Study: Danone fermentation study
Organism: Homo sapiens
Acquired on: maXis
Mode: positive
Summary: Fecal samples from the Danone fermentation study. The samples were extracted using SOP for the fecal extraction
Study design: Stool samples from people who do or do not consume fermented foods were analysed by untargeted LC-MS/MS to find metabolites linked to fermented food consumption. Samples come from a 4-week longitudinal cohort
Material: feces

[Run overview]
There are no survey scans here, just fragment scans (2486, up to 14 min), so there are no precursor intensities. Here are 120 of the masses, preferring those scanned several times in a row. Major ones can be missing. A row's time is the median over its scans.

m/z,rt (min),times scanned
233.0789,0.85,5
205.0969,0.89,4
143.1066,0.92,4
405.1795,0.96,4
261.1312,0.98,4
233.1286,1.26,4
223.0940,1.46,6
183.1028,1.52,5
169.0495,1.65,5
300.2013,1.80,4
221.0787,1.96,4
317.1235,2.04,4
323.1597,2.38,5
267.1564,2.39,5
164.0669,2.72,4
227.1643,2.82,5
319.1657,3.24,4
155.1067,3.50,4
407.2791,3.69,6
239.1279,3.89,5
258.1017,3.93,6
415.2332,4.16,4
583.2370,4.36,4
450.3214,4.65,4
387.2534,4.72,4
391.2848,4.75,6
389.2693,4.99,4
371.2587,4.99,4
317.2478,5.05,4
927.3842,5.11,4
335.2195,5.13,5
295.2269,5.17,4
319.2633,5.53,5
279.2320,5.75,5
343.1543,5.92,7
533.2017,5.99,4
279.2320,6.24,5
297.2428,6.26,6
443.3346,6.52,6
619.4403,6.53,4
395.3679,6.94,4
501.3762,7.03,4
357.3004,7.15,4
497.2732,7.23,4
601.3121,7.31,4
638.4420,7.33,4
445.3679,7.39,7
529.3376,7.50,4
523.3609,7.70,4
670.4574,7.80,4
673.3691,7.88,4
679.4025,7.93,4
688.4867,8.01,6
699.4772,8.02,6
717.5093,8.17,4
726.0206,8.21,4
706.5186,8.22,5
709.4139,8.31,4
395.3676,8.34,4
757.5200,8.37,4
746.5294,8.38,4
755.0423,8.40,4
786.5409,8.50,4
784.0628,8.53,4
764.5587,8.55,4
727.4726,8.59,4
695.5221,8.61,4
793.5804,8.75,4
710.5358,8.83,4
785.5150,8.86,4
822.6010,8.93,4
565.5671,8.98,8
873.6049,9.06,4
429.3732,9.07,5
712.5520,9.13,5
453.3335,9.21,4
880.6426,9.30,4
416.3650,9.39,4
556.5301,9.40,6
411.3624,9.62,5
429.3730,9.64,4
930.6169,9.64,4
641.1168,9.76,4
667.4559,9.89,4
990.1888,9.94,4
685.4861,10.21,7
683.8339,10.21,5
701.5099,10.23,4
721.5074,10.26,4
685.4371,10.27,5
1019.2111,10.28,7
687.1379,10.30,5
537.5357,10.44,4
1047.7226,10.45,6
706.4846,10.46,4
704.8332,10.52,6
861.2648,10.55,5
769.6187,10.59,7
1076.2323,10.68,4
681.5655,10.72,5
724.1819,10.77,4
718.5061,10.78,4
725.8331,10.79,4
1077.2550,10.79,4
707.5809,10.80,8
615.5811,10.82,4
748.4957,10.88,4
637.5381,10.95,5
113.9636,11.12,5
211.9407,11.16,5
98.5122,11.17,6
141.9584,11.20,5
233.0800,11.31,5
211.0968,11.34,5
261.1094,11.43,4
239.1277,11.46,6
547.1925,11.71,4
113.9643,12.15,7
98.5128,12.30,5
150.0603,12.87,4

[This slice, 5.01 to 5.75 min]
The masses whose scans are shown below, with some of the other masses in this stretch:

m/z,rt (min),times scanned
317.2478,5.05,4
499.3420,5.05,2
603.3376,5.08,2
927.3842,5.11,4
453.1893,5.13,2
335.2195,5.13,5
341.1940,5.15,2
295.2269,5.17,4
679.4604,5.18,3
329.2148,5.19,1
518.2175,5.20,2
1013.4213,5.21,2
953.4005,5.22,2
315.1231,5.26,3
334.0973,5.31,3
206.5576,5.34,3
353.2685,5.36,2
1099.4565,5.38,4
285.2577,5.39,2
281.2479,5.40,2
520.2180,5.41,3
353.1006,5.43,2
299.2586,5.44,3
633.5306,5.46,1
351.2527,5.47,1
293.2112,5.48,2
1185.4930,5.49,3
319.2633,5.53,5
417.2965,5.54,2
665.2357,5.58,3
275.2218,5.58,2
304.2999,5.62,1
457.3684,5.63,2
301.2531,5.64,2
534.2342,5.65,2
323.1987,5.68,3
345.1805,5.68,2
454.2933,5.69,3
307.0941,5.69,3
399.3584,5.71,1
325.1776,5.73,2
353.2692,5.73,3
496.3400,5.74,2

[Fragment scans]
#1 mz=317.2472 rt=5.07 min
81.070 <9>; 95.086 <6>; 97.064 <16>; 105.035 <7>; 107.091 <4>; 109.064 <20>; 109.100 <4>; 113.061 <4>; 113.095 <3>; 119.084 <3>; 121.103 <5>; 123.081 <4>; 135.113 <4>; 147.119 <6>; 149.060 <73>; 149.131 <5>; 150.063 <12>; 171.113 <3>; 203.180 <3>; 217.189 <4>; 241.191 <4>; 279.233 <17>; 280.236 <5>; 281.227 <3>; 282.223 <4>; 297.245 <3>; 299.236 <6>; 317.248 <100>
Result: Likely formula C21H32O2 ([M+H]+, ion C21H33O2+).
Fragment ions:
  317.248 C21H33O2+ precursor
  299.236 C21H31O+ (loss of H2O)
  281.227 C21H29+ (loss of 2 H2O)
  203.180 C15H23+
  149.060 C9H9O2+
  123.081 C8H11O+
  109.064 C7H9O+
  97.064 C6H9O+
  95.086 C7H11+
  81.070 C6H9+
Candidates for C21H32O2 [M+H]+, with the chance of each:
  20-hydroxypregn-4-en-3-one, CC(O)C1CCC2C3CCC4=CC(=O)CCC4(C)C3CCC12C: 0.34
  Calusterone, CC1CC2=CC(=O)CCC2(C)C2CCC3(C)C(CCC3(C)O)C12: 0.08
  C=C1CCC(O)CC1=CC=C1CCCC2(C)C1CCC2C(C)O: 0.07
  CC1CC2=CC(=O)CCC2(C)C2CCC3(C)C(O)CCC3C12C: 0.07
  Ethyltestosterone, CCC1(O)CCC2C3CCC4=CC(=O)CCC4(C)C3CCC21C: 0.04
  none of these: 0.40

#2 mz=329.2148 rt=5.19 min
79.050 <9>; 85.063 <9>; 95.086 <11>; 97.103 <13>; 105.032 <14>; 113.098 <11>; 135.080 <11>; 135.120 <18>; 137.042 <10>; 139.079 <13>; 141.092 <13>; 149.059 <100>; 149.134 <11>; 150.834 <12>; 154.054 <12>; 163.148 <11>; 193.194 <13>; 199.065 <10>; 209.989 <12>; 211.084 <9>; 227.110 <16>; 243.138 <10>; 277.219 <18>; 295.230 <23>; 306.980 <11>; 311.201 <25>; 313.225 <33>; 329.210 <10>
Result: Best ion formula, uncertain: C18H33O3S+. A better scan would help confirm this.

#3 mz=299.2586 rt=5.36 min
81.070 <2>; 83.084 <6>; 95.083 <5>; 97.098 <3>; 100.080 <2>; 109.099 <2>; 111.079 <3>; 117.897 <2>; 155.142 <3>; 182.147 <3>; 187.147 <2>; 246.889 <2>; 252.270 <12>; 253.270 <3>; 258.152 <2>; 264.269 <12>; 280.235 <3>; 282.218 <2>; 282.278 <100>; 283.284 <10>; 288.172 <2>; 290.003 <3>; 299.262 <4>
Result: Composition C18H35O3+; not identified further. A better scan would help confirm this. Much of the strong signal is not assigned to this ion.

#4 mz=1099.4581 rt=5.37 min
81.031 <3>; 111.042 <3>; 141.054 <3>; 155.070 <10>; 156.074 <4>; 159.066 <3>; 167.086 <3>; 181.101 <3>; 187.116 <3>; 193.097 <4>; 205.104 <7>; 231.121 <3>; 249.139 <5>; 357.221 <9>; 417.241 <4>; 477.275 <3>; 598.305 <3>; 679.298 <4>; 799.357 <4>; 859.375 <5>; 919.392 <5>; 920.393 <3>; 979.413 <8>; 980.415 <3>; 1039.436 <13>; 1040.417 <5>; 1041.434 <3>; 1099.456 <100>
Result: Losses from the precursor: C2H4O2 to 1039.436, C6H12O6 to 919.392. By mass alone: 155.070 C8H11O3+. No confident formula. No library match.

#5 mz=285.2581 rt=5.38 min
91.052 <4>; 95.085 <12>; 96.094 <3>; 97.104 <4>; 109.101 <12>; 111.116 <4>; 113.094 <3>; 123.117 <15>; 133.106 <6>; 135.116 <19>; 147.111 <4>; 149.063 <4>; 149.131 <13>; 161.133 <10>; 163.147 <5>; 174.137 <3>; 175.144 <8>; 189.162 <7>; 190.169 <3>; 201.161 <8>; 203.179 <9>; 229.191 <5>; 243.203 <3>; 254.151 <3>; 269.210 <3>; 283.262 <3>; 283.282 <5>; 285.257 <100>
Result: Best ion formula, uncertain: C21H33+.

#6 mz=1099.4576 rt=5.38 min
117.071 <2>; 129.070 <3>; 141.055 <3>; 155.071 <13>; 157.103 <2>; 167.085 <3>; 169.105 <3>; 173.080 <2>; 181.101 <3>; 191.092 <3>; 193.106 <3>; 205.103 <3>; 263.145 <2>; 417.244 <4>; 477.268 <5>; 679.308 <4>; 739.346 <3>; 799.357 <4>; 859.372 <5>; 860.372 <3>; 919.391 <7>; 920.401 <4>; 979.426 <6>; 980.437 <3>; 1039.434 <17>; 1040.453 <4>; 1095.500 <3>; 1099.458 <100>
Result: Losses from the precursor: C2H4O2 to 1039.434, C6H12O6 to 919.391. By mass alone: 141.055 C7H9O3+, 129.070 C10H9+. No confident formula. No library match.

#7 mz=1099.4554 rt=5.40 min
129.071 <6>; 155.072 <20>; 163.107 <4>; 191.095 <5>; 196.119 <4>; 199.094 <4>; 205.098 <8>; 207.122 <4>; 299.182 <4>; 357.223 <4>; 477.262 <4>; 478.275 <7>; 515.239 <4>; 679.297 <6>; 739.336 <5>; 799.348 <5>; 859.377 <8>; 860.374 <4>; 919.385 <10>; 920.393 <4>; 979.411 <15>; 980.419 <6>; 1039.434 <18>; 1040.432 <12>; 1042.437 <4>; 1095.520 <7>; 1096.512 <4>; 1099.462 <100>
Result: Losses from the precursor: C2H4O2 to 1039.434. By mass alone: 163.107 C6H15N2O3+. No confident formula. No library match.

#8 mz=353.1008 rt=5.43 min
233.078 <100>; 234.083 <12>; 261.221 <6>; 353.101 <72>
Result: Likely formula C18H18O6 ([M+Na]+, ion C18H18NaO6+).
Fragment ions:
  353.101 C18H18NaO6+ precursor
  233.078 C11H14NaO4+
Candidates for C18H18O6 [M+Na]+, with the chance of each:
  O=C(OCCOCCOC(=O)c1ccccc1O)c1ccccc1 (in silico): 0.19
  none of these: 0.81

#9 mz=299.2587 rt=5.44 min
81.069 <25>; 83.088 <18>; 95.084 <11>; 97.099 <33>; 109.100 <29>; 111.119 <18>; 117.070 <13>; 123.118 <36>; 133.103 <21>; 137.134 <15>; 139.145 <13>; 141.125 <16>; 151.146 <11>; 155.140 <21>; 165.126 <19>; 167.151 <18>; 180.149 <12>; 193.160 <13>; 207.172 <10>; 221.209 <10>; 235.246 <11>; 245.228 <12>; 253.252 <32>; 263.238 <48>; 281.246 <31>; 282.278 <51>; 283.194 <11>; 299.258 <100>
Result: Composition C18H35O3+; not identified further.

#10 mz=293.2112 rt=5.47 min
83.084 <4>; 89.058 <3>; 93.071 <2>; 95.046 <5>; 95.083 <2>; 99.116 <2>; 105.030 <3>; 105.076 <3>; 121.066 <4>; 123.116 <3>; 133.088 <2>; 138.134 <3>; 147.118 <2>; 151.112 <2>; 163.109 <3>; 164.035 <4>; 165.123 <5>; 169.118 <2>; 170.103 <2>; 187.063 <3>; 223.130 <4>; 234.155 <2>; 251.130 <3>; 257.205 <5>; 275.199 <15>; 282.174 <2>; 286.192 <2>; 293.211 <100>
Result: Best ion formula, uncertain: C18H29O3+.

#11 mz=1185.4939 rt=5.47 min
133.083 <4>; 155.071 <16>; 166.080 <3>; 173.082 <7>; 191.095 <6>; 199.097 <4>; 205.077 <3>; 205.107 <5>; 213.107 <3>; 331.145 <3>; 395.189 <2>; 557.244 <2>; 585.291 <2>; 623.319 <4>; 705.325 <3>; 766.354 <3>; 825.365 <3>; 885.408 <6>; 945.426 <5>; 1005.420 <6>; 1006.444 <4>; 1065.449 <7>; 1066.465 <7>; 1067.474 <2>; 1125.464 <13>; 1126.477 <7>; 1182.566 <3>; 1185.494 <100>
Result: By mass alone: 173.082 C9H9N4+, 155.071 C8H11O3+. No confident formula. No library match.

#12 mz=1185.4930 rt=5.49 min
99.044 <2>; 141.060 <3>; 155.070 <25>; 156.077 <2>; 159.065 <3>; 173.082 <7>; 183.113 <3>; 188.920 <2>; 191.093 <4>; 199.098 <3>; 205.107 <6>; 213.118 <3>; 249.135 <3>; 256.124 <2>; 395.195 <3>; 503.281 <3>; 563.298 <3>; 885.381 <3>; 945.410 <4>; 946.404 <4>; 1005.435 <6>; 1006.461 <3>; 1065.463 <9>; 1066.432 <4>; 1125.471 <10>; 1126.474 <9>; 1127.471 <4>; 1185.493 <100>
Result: Losses from the precursor: C2H4O2 to 1125.471. By mass alone: 159.065 C7H11O4+, 156.077 C6H10N3O2+, 99.044 C5H7O2+. No confident formula. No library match.

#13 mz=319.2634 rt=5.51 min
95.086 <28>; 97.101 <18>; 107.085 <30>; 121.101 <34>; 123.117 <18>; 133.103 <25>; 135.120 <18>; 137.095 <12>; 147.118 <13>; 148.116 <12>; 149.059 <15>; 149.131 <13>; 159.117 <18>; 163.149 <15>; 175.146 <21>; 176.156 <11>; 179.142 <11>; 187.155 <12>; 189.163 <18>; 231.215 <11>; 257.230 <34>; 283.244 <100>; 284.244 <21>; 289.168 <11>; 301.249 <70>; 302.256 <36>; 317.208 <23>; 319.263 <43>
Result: Composition C21H35O2+; not identified further.

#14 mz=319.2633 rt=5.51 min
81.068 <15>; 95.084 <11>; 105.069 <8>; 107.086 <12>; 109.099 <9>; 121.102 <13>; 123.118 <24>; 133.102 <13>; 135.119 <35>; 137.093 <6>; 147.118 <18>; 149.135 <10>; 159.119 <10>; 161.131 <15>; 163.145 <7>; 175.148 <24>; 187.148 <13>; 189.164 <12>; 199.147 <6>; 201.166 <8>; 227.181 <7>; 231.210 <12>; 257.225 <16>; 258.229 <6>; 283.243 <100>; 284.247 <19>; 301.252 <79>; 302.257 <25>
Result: Best ion formula, uncertain: C21H35O2+. A better scan would help confirm this.
Fragment ions:
  301.252 C21H33O+ (loss of H2O)
  283.243 C21H31+ (loss of 2 H2O)
  257.225 C19H29+ (loss of C2H6O2)
  231.210 C17H27+ (loss of C4H8O2)
  189.164 C14H21+
  187.148 C14H19+
  175.148 C13H19+
  123.118 C9H15+
  121.102 C9H13+
  107.086 C8H11+
Candidates for C21H34O2 [M+H]+, with the chance of each:
  3alpha-hydroxy-5alpha-pregnan-20-one, CC(=O)C1CCC2C3CCC4CC(O)CCC4(C)C3CCC12C: 0.20
  5alpha-pregnan-20beta-ol-3-one, CC(O)C1CCC2C3CCC4CC(=O)CCC4(C)C3CCC12C: 0.11
  pregnenediol, CC(O)C1CCC2C3CC=C4CC(O)CCC4(C)C3CCC12C: 0.11
  Pregn-4-ene-3,20-diol, CC(O)C1CCC2C3CCC4=CC(O)CCC4(C)C3CCC12C: 0.06
  CC(=O)C1CCC2C3CC(C)C4CC(O)CCC4C3CCC12C: 0.03
  none of these: 0.49

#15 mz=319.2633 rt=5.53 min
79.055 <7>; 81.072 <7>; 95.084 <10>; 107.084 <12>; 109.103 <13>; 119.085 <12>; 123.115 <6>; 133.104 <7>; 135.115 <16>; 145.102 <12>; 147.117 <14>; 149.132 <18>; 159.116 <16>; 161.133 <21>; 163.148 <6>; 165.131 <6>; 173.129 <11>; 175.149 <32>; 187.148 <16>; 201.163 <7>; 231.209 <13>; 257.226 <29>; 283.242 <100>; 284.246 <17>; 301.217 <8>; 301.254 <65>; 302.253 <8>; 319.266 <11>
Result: Best ion formula, uncertain: C21H35O2+. A better scan would help confirm this.
Fragment ions:
  319.266 C21H35O2+ precursor
  283.242 C21H31+ (loss of 2 H2O)
  257.226 C19H29+ (loss of C2H6O2)
  201.163 C15H21+
  187.148 C14H19+
  175.149 C13H19+
  163.148 C12H19+
  161.133 C12H17+
  159.116 C12H15+
  149.132 C11H17+
  147.117 C11H15+
  145.102 C11H13+
  119.085 C9H11+
Candidates for C21H34O2 [M+H]+, with the chance of each:
  3alpha-hydroxy-5alpha-pregnan-20-one, CC(=O)C1CCC2C3CCC4CC(O)CCC4(C)C3CCC12C: 0.20
  5alpha-pregnan-20beta-ol-3-one, CC(O)C1CCC2C3CCC4CC(=O)CCC4(C)C3CCC12C: 0.11
  pregnenediol, CC(O)C1CCC2C3CC=C4CC(O)CCC4(C)C3CCC12C: 0.11
  Pregn-4-ene-3,20-diol, CC(O)C1CCC2C3CCC4=CC(O)CCC4(C)C3CCC12C: 0.06
  CC(=O)C1CCC2C3CC(C)C4CC(O)CCC4C3CCC12C: 0.03
  none of these: 0.49

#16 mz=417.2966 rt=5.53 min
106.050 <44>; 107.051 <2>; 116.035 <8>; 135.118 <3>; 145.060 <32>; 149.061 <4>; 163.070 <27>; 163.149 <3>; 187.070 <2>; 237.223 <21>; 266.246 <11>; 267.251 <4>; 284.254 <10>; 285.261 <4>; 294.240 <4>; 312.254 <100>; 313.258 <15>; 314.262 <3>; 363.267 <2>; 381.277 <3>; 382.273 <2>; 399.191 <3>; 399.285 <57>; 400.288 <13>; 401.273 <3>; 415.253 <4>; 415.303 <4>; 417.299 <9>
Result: Best ion formula, uncertain: C21H41N2O6+. A better scan would help confirm this.
Fragment ions:
  417.299 C21H41N2O6+ precursor
  399.285 C21H39N2O5+ (loss of H2O)
  312.254 C18H34NO3+
  163.070 C5H11N2O4+
  145.060 C5H9N2O3+
  116.035 C4H6NO3+
  106.050 C3H8NO3+

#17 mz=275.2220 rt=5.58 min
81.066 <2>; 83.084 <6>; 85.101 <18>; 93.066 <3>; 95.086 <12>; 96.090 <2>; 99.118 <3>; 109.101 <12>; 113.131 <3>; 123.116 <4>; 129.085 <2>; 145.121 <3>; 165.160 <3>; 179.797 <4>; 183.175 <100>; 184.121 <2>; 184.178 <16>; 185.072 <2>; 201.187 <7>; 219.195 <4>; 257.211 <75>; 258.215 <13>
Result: Losses from the precursor: H2O to 257.211. Candidate ion formulas, none certain: C15H31O4+, score 0.96. The first would be C15H30O4 as [M+H]+. Under C15H31O4+: peaks explained: 257.211 C15H29O3+, 183.175 C12H23O+, 109.101 C8H13+, 95.086 C7H11+, 85.101 C6H13+. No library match.

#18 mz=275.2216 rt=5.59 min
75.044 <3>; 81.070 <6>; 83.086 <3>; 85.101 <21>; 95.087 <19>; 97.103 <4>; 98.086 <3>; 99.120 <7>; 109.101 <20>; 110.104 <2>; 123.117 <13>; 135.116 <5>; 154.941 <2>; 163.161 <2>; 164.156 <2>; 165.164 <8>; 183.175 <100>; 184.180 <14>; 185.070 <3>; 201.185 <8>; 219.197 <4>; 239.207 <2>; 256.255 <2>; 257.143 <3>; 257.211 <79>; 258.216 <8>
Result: Lipid MG 12:0 (C15H30O4, [M+H]+); chains and positions are not fixed.
Fragment ions:
  257.211 C15H29O3+ (loss of H2O)
  201.185 C12H25O2+ (loss of C3H6O2)
  183.175 C12H23O+ (loss of C3H8O3)
  165.164 C12H21+
  135.116 C10H15+
  123.117 C9H15+
  109.101 C8H13+
  85.101 C6H13+
  81.070 C6H9+

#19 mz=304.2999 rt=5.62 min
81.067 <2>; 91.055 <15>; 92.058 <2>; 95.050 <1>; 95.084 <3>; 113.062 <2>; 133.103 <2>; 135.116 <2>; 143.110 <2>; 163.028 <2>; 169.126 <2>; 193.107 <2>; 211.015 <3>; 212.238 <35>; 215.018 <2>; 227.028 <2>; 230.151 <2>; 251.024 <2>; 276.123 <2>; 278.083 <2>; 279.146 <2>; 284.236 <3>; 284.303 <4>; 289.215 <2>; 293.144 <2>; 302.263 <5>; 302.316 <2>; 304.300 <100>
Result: Composition C21H38N+; not identified further.
Fragment ions:
  304.300 C21H38N+ precursor
  212.238 C14H30N+ (loss of C7H8)
  135.116 C10H15+
  91.055 C7H7+

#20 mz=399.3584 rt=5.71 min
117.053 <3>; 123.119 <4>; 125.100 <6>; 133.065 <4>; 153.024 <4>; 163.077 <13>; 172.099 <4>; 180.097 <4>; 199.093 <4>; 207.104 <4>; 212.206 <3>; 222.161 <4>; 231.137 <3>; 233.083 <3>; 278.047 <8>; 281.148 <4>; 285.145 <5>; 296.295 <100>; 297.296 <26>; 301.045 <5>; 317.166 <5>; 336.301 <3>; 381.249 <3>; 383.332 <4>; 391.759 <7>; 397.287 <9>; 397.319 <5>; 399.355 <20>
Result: Likely formula C23H46N2O3 ([M+H]+, ion C23H47N2O3+).
Fragment ions:
  399.355 C23H47N2O3+ precursor
  296.295 C19H38NO+
  133.065 C9H9O+
Candidates for C23H46N2O3 [M+H]+, with the chance of each:
  pendecamaine, CCCCCCCCCCCCCCCC(=O)NCCC[N+](C)(C)CC(=O)[O-]: 0.46
  none of these: 0.54

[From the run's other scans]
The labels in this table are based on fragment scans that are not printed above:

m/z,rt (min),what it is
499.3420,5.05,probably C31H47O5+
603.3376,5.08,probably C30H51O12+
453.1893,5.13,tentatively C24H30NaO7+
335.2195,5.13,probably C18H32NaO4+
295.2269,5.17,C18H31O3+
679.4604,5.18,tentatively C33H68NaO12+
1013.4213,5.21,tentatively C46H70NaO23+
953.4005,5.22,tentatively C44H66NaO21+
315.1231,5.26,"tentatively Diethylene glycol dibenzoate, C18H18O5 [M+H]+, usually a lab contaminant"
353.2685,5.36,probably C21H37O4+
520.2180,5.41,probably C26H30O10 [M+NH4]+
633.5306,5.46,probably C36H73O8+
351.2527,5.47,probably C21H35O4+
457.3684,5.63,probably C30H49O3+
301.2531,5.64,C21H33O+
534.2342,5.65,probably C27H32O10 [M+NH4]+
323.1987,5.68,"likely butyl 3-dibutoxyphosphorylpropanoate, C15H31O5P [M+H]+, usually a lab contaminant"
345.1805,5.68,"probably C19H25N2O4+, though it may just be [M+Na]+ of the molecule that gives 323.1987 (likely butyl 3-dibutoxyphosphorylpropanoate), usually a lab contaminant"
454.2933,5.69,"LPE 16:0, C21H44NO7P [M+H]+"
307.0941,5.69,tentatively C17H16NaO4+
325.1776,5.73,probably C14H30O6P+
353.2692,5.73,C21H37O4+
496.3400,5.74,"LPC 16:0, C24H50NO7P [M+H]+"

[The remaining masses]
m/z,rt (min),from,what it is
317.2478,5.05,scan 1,probably C21H32O2 [M+H]+
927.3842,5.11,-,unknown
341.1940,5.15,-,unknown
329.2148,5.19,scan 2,tentatively C18H33O3S+
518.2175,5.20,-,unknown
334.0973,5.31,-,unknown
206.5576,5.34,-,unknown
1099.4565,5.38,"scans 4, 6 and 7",unknown
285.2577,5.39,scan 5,tentatively C21H33+
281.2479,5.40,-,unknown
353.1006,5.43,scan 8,probably C18H18O6 [M+Na]+
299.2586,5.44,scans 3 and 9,probably C18H35O3+ (the spectrum may be mixed)
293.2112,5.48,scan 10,tentatively C18H29O3+
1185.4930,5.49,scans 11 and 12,unknown
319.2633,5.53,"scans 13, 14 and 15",probably C21H35O2+
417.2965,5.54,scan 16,tentatively C21H41N2O6+
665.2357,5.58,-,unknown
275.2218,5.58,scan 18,"MG 12:0, C15H30O4 [M+H]+"
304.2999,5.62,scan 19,C21H38N+
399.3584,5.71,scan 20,probably C23H46N2O3 [M+H]+